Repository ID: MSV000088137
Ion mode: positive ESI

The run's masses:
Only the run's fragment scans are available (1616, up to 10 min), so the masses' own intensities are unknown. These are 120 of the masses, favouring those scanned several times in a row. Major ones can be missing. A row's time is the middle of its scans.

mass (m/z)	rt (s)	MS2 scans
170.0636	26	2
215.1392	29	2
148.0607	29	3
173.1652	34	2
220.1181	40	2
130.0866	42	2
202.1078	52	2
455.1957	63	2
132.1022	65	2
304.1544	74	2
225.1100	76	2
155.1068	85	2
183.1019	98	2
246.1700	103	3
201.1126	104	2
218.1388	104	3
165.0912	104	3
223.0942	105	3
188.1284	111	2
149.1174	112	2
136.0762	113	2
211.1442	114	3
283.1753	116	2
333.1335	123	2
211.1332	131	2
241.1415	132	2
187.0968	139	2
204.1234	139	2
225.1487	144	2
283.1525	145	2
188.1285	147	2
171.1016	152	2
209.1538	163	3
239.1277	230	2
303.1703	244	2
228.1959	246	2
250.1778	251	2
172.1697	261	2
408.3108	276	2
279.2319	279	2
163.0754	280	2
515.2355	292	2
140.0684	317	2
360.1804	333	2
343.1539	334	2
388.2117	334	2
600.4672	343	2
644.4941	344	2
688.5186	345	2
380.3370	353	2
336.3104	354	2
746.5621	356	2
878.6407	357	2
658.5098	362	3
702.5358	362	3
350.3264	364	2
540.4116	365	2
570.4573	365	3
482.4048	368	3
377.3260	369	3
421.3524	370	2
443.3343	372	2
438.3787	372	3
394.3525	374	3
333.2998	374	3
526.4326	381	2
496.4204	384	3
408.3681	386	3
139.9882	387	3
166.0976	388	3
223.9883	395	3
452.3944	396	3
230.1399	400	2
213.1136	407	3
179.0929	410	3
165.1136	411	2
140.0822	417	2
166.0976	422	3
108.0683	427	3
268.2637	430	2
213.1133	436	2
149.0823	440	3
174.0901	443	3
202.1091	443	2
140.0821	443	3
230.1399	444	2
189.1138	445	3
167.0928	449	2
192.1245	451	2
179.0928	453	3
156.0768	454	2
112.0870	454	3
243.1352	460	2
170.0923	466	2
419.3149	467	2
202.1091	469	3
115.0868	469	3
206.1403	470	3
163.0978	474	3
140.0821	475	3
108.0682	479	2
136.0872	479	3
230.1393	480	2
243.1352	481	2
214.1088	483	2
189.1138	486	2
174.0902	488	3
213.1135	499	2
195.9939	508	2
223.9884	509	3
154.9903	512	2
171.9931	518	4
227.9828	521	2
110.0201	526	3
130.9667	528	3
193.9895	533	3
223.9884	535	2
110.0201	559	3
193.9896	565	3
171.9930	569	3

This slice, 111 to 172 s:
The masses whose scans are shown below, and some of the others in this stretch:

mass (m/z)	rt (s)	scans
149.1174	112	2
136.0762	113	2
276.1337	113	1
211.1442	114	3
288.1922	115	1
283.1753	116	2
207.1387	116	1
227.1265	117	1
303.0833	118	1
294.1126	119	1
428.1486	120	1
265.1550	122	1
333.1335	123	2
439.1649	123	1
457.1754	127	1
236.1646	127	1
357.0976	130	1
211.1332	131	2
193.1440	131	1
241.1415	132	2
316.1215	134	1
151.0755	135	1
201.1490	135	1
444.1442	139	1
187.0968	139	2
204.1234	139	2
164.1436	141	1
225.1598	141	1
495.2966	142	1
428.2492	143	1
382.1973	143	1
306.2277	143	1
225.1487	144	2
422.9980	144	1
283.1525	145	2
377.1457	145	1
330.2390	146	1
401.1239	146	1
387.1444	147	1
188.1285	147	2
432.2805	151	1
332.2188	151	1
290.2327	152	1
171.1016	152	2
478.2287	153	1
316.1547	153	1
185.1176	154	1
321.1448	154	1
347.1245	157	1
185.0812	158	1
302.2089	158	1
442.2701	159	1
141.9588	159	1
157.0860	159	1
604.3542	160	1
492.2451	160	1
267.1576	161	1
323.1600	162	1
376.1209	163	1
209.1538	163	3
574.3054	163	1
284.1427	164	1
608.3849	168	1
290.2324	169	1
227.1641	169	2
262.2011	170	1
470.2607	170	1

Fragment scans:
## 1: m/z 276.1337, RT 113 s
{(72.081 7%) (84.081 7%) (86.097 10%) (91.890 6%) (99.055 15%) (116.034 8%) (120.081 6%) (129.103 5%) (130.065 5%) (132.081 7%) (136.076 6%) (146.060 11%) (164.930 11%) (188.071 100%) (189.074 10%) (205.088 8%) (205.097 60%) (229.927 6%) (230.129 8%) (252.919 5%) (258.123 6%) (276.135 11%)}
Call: Likely Alanyl-tryptophan, CC(N)C(=O)NC(Cc1c[nH]c2ccccc12)C(=O)O or a close isomer (C14H17N3O3, [M+H]+). Confidence 0.70. Likely class: Carboxylic acids and derivatives.
Annotated peaks: 72.081: C4H10N+; 84.081: C5H10N+ (loss of C9H8N2O3); 86.097: C5H12N+ (loss of C9H6N2O3); 99.055: C4H7N2O+ (loss of C10H11NO2); 116.034: C4H6NO3+ (loss of C10H12N2); 120.081: C8H10N+ (loss of C6H8N2O3); 129.103: C6H13N2O+ (loss of C8H5NO2); 130.065: C9H8N+ (loss of C5H10N2O3); 132.081: C9H10N+ (loss of C5H8N2O3); 136.076: C8H10NO+ (loss of C6H8N2O2); 146.060: C9H8NO+ (loss of C5H10N2O2); 188.071: C11H10NO2+ (loss of C3H8N2O); 205.097: C11H13N2O2+ (loss of C3H5NO); 230.129: C13H16N3O+ (loss of CH2O2); 258.123: C14H16N3O2+ (loss of H2O); 276.135: C14H18N3O3+ (precursor)

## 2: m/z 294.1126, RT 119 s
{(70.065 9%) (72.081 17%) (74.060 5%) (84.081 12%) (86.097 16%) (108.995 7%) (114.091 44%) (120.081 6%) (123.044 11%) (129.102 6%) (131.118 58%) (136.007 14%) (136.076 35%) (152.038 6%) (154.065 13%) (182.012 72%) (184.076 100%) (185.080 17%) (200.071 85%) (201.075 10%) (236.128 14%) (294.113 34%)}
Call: Small ions: 136.076 C8H10NO+, 131.118 C6H15N2O+, 129.102 C6H13N2O+, 123.044 C7H7O2+, 120.081 C8H10N+, 114.091 C6H12NO+, 86.097 C5H12N+, 84.081 C5H10N+, 74.060 C3H8NO+, 72.081 C4H10N+, 70.065 C4H8N+.

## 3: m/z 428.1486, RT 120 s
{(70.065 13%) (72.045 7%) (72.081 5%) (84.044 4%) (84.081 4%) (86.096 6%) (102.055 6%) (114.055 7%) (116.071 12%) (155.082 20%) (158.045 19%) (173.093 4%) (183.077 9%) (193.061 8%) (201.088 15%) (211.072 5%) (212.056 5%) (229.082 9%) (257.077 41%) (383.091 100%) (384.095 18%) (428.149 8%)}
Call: Losses from the precursor: C2H7N to 383.091. Ranked ion formulas (unconfirmed): C18H26N3O7S+, score 0.58. If right, neutral C18H25N3O7S, [M+H]+. Assuming C18H26N3O7S+: assigned ions: 383.091 C16H19N2O7S+, 257.077 C10H13N2O6+, 229.082 C9H13N2O5+, 212.056 C9H10NO5+, 211.072 C9H11N2O4+, 201.088 C8H13N2O4+, 193.061 C9H9N2O3+, 183.077 C8H11N2O3+, 173.093 C7H13N2O3+, 158.045 C6H8NO4+, 155.082 C7H11N2O2+, 116.071 C5H10NO2+, 114.055 C5H8NO2+, 102.055 C4H8NO2+, 86.096 C5H12N+, 84.081 C5H10N+, 72.081 C4H10N+, 72.045 C3H6NO+, 70.065 C4H8N+.

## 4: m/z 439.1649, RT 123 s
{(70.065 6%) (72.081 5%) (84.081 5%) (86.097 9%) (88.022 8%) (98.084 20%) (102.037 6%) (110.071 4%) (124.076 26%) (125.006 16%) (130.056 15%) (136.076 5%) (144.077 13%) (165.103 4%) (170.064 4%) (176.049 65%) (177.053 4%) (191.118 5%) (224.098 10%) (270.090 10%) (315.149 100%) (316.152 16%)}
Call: Small ions: 144.077 C5H10N3O2+, 124.076 C7H10NO+, 86.097 C5H12N+, 84.081 C5H10N+, 70.065 C4H8N+. Ranked ion formulas (unconfirmed): C19H27N4O6S+, score 0.38.

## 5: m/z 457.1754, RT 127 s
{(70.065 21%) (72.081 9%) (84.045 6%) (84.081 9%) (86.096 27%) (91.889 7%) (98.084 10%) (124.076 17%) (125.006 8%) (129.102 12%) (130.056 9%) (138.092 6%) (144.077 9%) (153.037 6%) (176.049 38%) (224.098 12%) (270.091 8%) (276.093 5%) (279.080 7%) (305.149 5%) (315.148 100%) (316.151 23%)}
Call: Small ions: 144.077 C5H10N3O2+, 138.092 C8H12NO+, 129.102 C6H13N2O+, 124.076 C7H10NO+, 86.096 C5H12N+, 84.081 C5H10N+, 84.045 C4H6NO+, 72.081 C4H10N+, 70.065 C4H8N+. Ranked ion formulas (unconfirmed): C19H29N4O7S+, score 0.23.

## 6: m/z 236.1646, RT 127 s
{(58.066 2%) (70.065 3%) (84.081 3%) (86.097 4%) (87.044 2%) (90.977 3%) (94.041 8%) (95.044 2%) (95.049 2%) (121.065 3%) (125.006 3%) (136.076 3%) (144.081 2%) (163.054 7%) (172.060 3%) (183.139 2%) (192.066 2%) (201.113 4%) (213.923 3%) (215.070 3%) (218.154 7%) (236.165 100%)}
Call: Composition C14H22NO2+; not identified further. Confidence 0.94.
Annotated peaks: 58.066: C3H8N+ (loss of C11H14O2); 70.065: C4H8N+ (loss of C10H14O2); 84.081: C5H10N+ (loss of C9H12O2); 86.097: C5H12N+ (loss of C9H10O2); 87.044: C4H7O2+ (loss of C10H15N); 94.041: C6H6O+•; 95.049: C6H7O+ (loss of C8H15NO); 121.065: C8H9O+ (loss of C6H13NO); 136.076: C8H10NO+ (loss of C6H12O); 183.139: C11H19O2+ (loss of C3H3N); 218.154: C14H20NO+ (loss of H2O); 236.165: C14H22NO2+ (precursor)

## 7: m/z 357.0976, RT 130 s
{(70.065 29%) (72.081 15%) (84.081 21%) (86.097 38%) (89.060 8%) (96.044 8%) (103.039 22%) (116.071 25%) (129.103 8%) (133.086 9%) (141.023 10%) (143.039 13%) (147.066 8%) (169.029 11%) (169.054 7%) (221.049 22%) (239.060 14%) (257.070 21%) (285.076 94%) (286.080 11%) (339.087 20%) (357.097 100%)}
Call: Losses from the precursor: H2O to 339.087. Small ions: 147.066 C6H11O4+, 133.086 C6H13O3+, 129.103 C6H13N2O+, 116.071 C5H10NO2+, 103.039 C4H7O3+, 96.044 C5H6NO+, 89.060 C4H9O2+, 86.097 C5H12N+, 84.081 C5H10N+, 72.081 C4H10N+, 70.065 C4H8N+. Ranked ion formulas (unconfirmed): C12H17N6O5S+, score 0.17; C11H23N2O7P2+, score 0.13.

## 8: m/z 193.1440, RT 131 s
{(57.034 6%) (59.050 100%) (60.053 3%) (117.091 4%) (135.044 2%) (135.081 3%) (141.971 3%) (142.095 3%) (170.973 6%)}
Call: Likely formula C9H20O4 ([M+H]+, ion C9H21O4+). Confidence 0.96.
Annotated peaks: 57.034: C3H5O+; 59.050: C3H7O+ (loss of C6H14O3); 117.091: C6H13O2+ (loss of C3H8O2)
Ranked candidates for C9H20O4 [M+H]+: 2-[2-(2-hydroxypropoxy)propoxy]propan-1-ol, CC(O)COC(C)COC(C)CO: 34%; 3-[3-(3-hydroxypropoxy)propoxy]propan-1-ol, OCCCOCCCOCCCO: 28%; 1-[2-(2-hydroxypropoxy)propoxy]propan-2-ol, CC(O)COCC(C)OCC(C)O: 5%; not listed: 33%

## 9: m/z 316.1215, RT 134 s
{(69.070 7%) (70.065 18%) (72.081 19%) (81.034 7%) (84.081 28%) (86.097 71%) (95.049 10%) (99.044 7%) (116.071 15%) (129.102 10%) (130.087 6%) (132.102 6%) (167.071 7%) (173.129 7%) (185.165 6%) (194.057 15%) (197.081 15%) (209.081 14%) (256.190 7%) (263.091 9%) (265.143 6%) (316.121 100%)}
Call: Small ions: 132.102 C6H14NO2+, 130.087 C6H12NO2+, 116.071 C5H10NO2+, 99.044 C5H7O2+, 95.049 C6H7O+, 86.097 C5H12N+, 84.081 C5H10N+, 81.034 C5H5O+, 72.081 C4H10N+, 70.065 C4H8N+, 69.070 C5H9+. Ranked ion formulas (unconfirmed): C14H22NO5S+, score 0.49.

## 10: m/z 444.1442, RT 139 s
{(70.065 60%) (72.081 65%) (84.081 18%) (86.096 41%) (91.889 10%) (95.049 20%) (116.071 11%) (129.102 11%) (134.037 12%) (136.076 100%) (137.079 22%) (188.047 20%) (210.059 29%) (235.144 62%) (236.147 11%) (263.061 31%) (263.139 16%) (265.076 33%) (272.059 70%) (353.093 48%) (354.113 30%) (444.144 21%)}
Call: Small ions: 136.076 C8H10NO+, 129.102 C6H13N2O+, 116.071 C5H10NO2+, 95.049 C6H7O+, 86.096 C5H12N+, 84.081 C5H10N+, 72.081 C4H10N+, 70.065 C4H8N+. Ranked ion formulas (unconfirmed): C18H26N3O8S+, score 0.24.

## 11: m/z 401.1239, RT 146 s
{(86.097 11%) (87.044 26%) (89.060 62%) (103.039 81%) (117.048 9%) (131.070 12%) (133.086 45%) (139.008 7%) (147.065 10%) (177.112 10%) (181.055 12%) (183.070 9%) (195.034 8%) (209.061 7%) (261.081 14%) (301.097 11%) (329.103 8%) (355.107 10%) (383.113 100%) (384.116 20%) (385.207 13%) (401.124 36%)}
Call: Losses from the precursor: H2O to 383.113. Small ions: 147.065 C6H11O4+, 133.086 C6H13O3+, 131.070 C6H11O3+, 103.039 C4H7O3+, 89.060 C4H9O2+, 87.044 C4H7O2+, 86.097 C5H12N+.

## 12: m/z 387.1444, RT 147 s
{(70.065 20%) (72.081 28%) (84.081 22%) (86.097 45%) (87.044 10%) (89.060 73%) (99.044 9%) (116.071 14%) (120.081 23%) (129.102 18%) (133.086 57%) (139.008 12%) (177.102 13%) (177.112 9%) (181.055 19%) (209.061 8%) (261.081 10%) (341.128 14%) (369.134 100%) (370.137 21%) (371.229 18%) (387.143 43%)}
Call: Losses from the precursor: H2O to 369.134. Small ions: 133.086 C6H13O3+, 129.102 C6H13N2O+, 120.081 C8H10N+, 116.071 C5H10NO2+, 99.044 C5H7O2+, 89.060 C4H9O2+, 87.044 C4H7O2+, 86.097 C5H12N+, 84.081 C5H10N+, 72.081 C4H10N+, 70.065 C4H8N+. Ranked ion formulas (unconfirmed): C14H23N6O5S+, score 0.48.

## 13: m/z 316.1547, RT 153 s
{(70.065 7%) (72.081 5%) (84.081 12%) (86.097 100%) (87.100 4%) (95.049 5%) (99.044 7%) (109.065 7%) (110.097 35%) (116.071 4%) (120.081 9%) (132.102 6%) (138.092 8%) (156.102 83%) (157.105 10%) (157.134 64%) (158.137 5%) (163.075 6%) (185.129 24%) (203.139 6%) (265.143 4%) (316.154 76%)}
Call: Small ions: 157.134 C8H17N2O+, 156.102 C8H14NO2+, 138.092 C8H12NO+, 132.102 C6H14NO2+, 120.081 C8H10N+, 110.097 C7H12N+, 109.065 C7H9O+, 99.044 C5H7O2+, 95.049 C6H7O+, 86.097 C5H12N+, 84.081 C5H10N+, 70.065 C4H8N+.

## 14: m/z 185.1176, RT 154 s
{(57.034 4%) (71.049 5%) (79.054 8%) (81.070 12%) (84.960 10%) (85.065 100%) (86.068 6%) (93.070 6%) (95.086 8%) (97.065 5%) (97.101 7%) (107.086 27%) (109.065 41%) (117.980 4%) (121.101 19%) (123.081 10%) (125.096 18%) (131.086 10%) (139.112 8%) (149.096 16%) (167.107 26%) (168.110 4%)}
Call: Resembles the [M+H]+ spectrum of 6-[(2Z)-pent-2-en-1-yl]oxan-2-one (CCC=CCC1CCCC(=O)O1, m/z 169.1223); the precursor differs by +O. (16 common, 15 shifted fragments) That gives C10H16O3 ([M+H]+). Treat the relationship as a lead only.
Annotated peaks: 57.034: C3H5O+ (loss of C7H12O2); 71.049: C4H7O+ (loss of C6H10O2); 79.054: C6H7+ (loss of C4H10O3); 81.070: C6H9+ (loss of C4H8O3); 85.065: C5H9O+ (loss of C5H8O2); 93.070: C7H9+ (loss of C3H8O3); 95.086: C7H11+ (loss of C3H6O3); 97.065: C6H9O+ (loss of C4H8O2); 97.101: C7H13+ (loss of C3H4O3); 107.086: C8H11+ (loss of C2H6O3); 109.065: C7H9O+ (loss of C3H8O2); 123.081: C8H11O+ (loss of C2H6O2); 125.096: C8H13O+ (loss of C2H4O2); 139.112: C9H15O+ (loss of CH2O2); 149.096: C10H13O+ (loss of 2 H2O); 167.107: C10H15O2+ (loss of H2O)

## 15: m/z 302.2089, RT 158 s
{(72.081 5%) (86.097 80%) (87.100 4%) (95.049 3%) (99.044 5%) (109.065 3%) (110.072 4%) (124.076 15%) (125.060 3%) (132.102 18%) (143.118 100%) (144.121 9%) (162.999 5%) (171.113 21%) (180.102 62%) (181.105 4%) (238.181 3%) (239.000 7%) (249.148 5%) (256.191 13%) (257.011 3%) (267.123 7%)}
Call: Tentative composition C14H28N3O4+. Confidence 0.69.
Annotated peaks: 72.081: C4H10N+; 86.097: C5H12N+; 99.044: C5H7O2+; 124.076: C7H10NO+ (loss of C7H18N2O3); 132.102: C6H14NO2+ (loss of C8H14N2O2); 143.118: C7H15N2O+ (loss of C7H13NO3); 171.113: C8H15N2O2+ (loss of C6H13NO2)

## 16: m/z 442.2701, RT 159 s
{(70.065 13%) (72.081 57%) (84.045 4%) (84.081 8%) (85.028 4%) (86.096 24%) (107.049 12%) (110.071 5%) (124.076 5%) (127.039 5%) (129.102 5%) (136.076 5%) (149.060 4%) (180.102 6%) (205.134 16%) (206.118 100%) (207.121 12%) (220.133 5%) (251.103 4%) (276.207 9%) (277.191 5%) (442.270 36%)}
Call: Likely formula C25H35N3O4 ([M+H]+, ion C25H36N3O4+). Confidence 0.92. Likely class: Phenols.
Annotated peaks: 70.065: C4H8N+; 72.081: C4H10N+; 84.045: C4H6NO+; 84.081: C5H10N+; 85.028: C4H5O2+; 86.096: C5H12N+; 107.049: C7H7O+; 110.071: C5H8N3+; 124.076: C7H10NO+; 127.039: C6H7O3+; 129.102: C6H13N2O+; 136.076: C8H10NO+; 149.060: C9H9O2+; 180.102: C10H14NO2+; 205.134: C12H17N2O+; 206.118: C12H16NO2+; 220.133: C13H18NO2+; 251.103: C12H15N2O4+ (loss of C13H21N); 276.207: C16H26N3O+ (loss of C9H10O3); 277.191: C16H25N2O2+ (loss of C9H11NO2); 442.270: C25H36N3O4+ (precursor)
Ranked candidates for C25H35N3O4 [M+H]+: NCCCCN(CCCNC(=O)CCc1ccc(O)cc1)C(=O)CCc1ccc(O)cc1 (in silico): 17%; O=C(CCc1ccc(O)cc1)NCCCCNCCCNC(=O)CCc1ccc(O)cc1 (in silico): 3%; not listed: 80%

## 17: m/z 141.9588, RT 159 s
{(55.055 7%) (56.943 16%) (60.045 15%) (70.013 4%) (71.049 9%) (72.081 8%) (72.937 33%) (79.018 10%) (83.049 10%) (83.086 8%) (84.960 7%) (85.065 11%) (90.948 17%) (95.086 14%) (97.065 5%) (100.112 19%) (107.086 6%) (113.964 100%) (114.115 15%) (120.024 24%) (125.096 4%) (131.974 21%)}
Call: Likely inorganic or metal-containing ion. Confidence 0.80.

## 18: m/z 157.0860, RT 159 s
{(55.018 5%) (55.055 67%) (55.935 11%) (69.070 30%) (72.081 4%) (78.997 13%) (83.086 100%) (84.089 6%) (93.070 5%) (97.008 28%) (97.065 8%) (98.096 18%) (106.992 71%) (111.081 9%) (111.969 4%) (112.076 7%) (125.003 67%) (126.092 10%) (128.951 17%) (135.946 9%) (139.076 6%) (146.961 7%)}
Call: Likely formula C8H12O3 ([M+H]+, ion C8H13O3+). Some main peaks are unassigned, so the spectrum may be mixed.

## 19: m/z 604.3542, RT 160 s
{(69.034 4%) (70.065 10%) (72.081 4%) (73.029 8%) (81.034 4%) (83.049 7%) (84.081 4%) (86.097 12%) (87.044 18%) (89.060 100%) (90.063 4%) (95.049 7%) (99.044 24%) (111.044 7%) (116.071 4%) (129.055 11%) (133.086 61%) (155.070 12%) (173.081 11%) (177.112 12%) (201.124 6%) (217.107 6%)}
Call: Likely formula C26H50O14 ([M+NH4]+, ion C26H54NO14+). Confidence 0.88.
Annotated peaks: 69.034: C4H5O+; 73.029: C3H5O2+; 83.049: C5H7O+; 87.044: C4H7O2+; 89.060: C4H9O2+; 95.049: C6H7O+; 99.044: C5H7O2+; 111.044: C6H7O2+; 129.055: C6H9O3+; 133.086: C6H13O3+; 155.070: C8H11O3+; 173.081: C8H13O4+; 177.112: C8H17O4+; 217.107: C10H17O5+
Ranked candidates for C26H50O14 [M+NH4]+: OCCOCCOCCOCCOCCOC1COC2C(OCCOCCOCCOCCOCCO)COC12 (in silico): 11%; OCCOCCOCCOCCOCCOCCOC1COC2C(OCCOCCOCCOCCO)COC12 (in silico): 4%; not listed: 85%

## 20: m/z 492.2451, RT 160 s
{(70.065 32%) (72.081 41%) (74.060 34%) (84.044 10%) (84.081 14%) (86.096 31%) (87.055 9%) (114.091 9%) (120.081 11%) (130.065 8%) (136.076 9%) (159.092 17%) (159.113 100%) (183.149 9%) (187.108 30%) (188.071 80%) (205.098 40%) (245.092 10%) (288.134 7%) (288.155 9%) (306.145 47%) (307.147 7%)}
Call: Likely formula C23H33N5O7 ([M+H]+, ion C23H34N5O7+). Confidence 0.98.
Annotated peaks: 70.065: C4H8N+; 72.081: C4H10N+; 74.060: C3H8NO+; 84.044: C4H6NO+; 84.081: C5H10N+; 86.096: C5H12N+; 87.055: C3H7N2O+; 114.091: C6H12NO+; 120.081: C8H10N+; 130.065: C9H8N+; 136.076: C8H10NO+; 159.092: C10H11N2+; 159.113: C7H15N2O2+; 183.149: C10H19N2O+; 187.108: C8H15N2O3+; 188.071: C11H10NO2+; 205.098: C11H13N2O2+; 245.092: C13H13N2O3+; 288.134: C15H18N3O3+; 288.155: C12H22N3O5+; 306.145: C15H20N3O4+ (loss of C8H14N2O3)
Ranked candidates for C23H33N5O7 [M+H]+: CC(C)C(NC(=O)C(N)CO)C(=O)NC(C(=O)NC(Cc1c[nH]c2ccccc12)C(=O)O)C(C)O (in silico): 21%; not listed: 79%

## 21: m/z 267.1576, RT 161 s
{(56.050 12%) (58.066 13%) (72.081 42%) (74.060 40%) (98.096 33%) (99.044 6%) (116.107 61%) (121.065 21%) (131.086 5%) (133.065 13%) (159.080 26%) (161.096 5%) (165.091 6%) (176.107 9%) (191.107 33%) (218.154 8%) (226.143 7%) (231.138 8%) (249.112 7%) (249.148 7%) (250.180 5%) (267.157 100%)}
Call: Tentative composition C13H24NaO4+. A better scan would help confirm this.

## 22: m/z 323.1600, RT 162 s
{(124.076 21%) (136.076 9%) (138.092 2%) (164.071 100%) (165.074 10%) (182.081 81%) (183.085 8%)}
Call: Tentative composition C16H23N2O5+. Confidence 0.51.
Annotated peaks: 124.076: C7H10NO+ (loss of C9H13NO4); 136.076: C8H10NO+ (loss of C8H13NO4); 164.071: C9H10NO2+ (loss of C7H13NO3); 182.081: C9H12NO3+ (loss of C7H11NO2)

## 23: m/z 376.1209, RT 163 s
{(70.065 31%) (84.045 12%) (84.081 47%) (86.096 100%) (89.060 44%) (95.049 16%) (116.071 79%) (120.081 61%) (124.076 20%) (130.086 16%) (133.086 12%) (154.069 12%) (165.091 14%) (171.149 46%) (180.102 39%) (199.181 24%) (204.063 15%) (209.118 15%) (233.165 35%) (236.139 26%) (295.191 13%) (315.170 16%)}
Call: Small ions: 171.149 C9H19N2O+, 133.086 C6H13O3+, 130.086 C6H12NO2+, 124.076 C7H10NO+, 120.081 C8H10N+, 116.071 C5H10NO2+, 95.049 C6H7O+, 89.060 C4H9O2+, 86.096 C5H12N+, 84.081 C5H10N+, 84.045 C4H6NO+, 70.065 C4H8N+.

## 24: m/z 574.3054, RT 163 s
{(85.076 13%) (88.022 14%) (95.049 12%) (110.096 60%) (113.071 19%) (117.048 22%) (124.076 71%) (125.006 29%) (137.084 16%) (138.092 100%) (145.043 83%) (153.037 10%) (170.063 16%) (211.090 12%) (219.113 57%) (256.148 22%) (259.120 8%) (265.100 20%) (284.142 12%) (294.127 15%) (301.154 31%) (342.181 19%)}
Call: Likely formula C29H43N5O5S ([M+H]+, ion C29H44N5O5S+). Confidence 0.81.
Annotated peaks: 85.076: C4H9N2+; 88.022: C3H6NS+; 95.049: C6H7O+; 110.096: C7H12N+; 113.071: C5H9N2O+; 117.048: C4H9N2S+; 124.076: C7H10NO+; 125.006: C6H5OS+; 137.084: C8H11NO+•; 138.092: C8H12NO+; 145.043: C5H9N2OS+; 153.037: C8H9OS+; 170.063: C8H12NOS+; 211.090: C10H15N2OS+; 219.113: C12H15N2O2+; 256.148: C12H22N3OS+; 259.120: C13H15N4O2+; 265.100: C13H17N2O2S+; 284.142: C13H22N3O2S+

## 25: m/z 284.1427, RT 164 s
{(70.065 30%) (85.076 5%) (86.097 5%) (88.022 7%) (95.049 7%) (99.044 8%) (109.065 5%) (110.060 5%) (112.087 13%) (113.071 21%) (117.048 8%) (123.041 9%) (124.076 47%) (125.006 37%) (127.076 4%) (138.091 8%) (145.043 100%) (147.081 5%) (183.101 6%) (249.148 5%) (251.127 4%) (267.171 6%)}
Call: Likely formula C13H21N3O2S ([M+H]+, ion C13H22N3O2S+). Confidence 0.73.
Annotated peaks: 70.065: C4H8N+; 85.076: C4H9N2+ (loss of C9H13NO2S); 86.097: C5H12N+ (loss of C8H10N2O2S); 88.022: C3H6NS+ (loss of C10H16N2O2); 95.049: C6H7O+ (loss of C7H15N3OS); 99.044: C5H7O2+ (loss of C8H15N3S); 109.065: C7H9O+ (loss of C6H13N3OS); 110.060: C6H8NO+ (loss of C7H14N2OS); 112.087: C5H10N3+ (loss of C8H12O2S); 113.071: C5H9N2O+ (loss of C8H13NOS); 117.048: C4H9N2S+ (loss of C9H13NO2); 124.076: C7H10NO+ (loss of C6H12N2OS); 125.006: C6H5OS+ (loss of C7H17N3O); 127.076: C7H11O2+ (loss of C6H11N3S); 138.091: C8H12NO+ (loss of C5H10N2OS); 145.043: C5H9N2OS+ (loss of C8H13NO); 147.081: C10H11O+ (loss of C3H11N3OS)

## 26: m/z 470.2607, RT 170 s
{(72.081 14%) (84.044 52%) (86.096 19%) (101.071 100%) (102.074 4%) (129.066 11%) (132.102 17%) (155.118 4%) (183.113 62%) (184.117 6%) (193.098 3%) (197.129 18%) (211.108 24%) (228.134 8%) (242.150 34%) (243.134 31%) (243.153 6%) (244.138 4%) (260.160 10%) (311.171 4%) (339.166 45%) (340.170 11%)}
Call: Likely formula C21H35N5O7 ([M+H]+, ion C21H36N5O7+). Confidence 0.96.
Annotated peaks: 72.081: C4H10N+; 84.044: C4H6NO+; 86.096: C5H12N+; 101.071: C4H9N2O+; 129.066: C5H9N2O2+; 132.102: C6H14NO2+; 183.113: C9H15N2O2+; 197.129: C10H17N2O2+; 211.108: C10H15N2O3+; 228.134: C10H18N3O3+; 242.150: C11H20N3O3+; 243.134: C11H19N2O4+; 260.160: C11H22N3O4+; 311.171: C14H23N4O4+ (loss of C7H13NO3); 339.166: C15H23N4O5+ (loss of C6H13NO2)

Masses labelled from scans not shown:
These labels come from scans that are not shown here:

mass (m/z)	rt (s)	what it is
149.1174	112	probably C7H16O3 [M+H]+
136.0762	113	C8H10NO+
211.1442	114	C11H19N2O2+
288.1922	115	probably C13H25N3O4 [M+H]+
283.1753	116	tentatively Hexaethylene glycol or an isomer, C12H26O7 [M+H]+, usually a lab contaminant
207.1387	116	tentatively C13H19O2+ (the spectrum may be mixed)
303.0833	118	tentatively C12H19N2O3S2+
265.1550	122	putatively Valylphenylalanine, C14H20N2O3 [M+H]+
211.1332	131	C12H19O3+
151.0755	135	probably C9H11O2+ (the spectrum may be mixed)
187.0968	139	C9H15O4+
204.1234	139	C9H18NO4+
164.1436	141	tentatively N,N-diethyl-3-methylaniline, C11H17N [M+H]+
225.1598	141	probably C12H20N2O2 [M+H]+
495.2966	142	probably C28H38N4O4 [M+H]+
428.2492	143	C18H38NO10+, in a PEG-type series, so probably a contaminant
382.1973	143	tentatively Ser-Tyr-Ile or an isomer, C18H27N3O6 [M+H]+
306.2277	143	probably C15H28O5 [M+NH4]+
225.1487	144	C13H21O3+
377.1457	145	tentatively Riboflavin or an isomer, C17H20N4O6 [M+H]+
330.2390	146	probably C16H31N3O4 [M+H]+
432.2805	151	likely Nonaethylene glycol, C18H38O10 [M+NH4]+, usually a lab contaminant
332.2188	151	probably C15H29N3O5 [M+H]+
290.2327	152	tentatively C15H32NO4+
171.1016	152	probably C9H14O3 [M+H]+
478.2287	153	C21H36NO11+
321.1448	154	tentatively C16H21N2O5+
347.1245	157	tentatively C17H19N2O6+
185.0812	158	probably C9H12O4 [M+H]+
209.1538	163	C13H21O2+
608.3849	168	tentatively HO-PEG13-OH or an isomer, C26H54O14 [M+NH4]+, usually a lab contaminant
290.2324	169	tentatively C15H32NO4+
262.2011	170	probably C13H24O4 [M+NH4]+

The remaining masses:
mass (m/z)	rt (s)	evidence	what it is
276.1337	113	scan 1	likely Alanyl-tryptophan or an isomer, C14H17N3O3 [M+H]+
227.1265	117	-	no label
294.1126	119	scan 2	no label
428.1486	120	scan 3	no label
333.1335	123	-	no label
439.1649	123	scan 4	no label
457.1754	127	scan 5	no label
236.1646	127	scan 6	C14H22NO2+
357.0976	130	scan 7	no label
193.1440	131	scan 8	probably C9H20O4 [M+H]+
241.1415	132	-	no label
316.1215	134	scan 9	no label
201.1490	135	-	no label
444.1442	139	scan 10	no label
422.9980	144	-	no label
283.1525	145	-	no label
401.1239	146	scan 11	no label
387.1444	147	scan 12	no label
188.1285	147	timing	probably [M+NH4]+ of the molecule that gives 171.1016 (C9H14O3)
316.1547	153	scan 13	no label
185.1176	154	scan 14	probably C10H16O3 [M+H]+
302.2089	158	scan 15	tentatively C14H28N3O4+
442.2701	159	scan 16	probably C25H35N3O4 [M+H]+
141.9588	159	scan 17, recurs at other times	probably an inorganic or metal-containing ion (perhaps background, or a peak's tail)
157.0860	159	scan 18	probably C8H12O3 [M+H]+ (the spectrum may be mixed)
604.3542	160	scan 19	probably C26H50O14 [M+NH4]+, in a PEG-type series, so probably a contaminant
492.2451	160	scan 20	probably C23H33N5O7 [M+H]+
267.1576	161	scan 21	tentatively C13H24NaO4+
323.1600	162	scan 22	tentatively C16H23N2O5+
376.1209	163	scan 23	no label
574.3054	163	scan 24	probably C29H43N5O5S [M+H]+
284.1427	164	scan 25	probably C13H21N3O2S [M+H]+
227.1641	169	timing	probably [M+H-H2O]+ of the molecule that gives 262.2011 (C13H24O4)
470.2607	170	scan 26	probably C21H35N5O7 [M+H]+

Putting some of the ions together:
- At 152 s, 2 masses probably come from one molecule, C9H14O3: 171.1016 [M+H]+ and 188.1285 [M+NH4]+.
- At 170 s, 2 masses probably come from one molecule, C13H24O4: 262.2011 [M+NH4]+ and 227.1641 [M+H-H2O]+.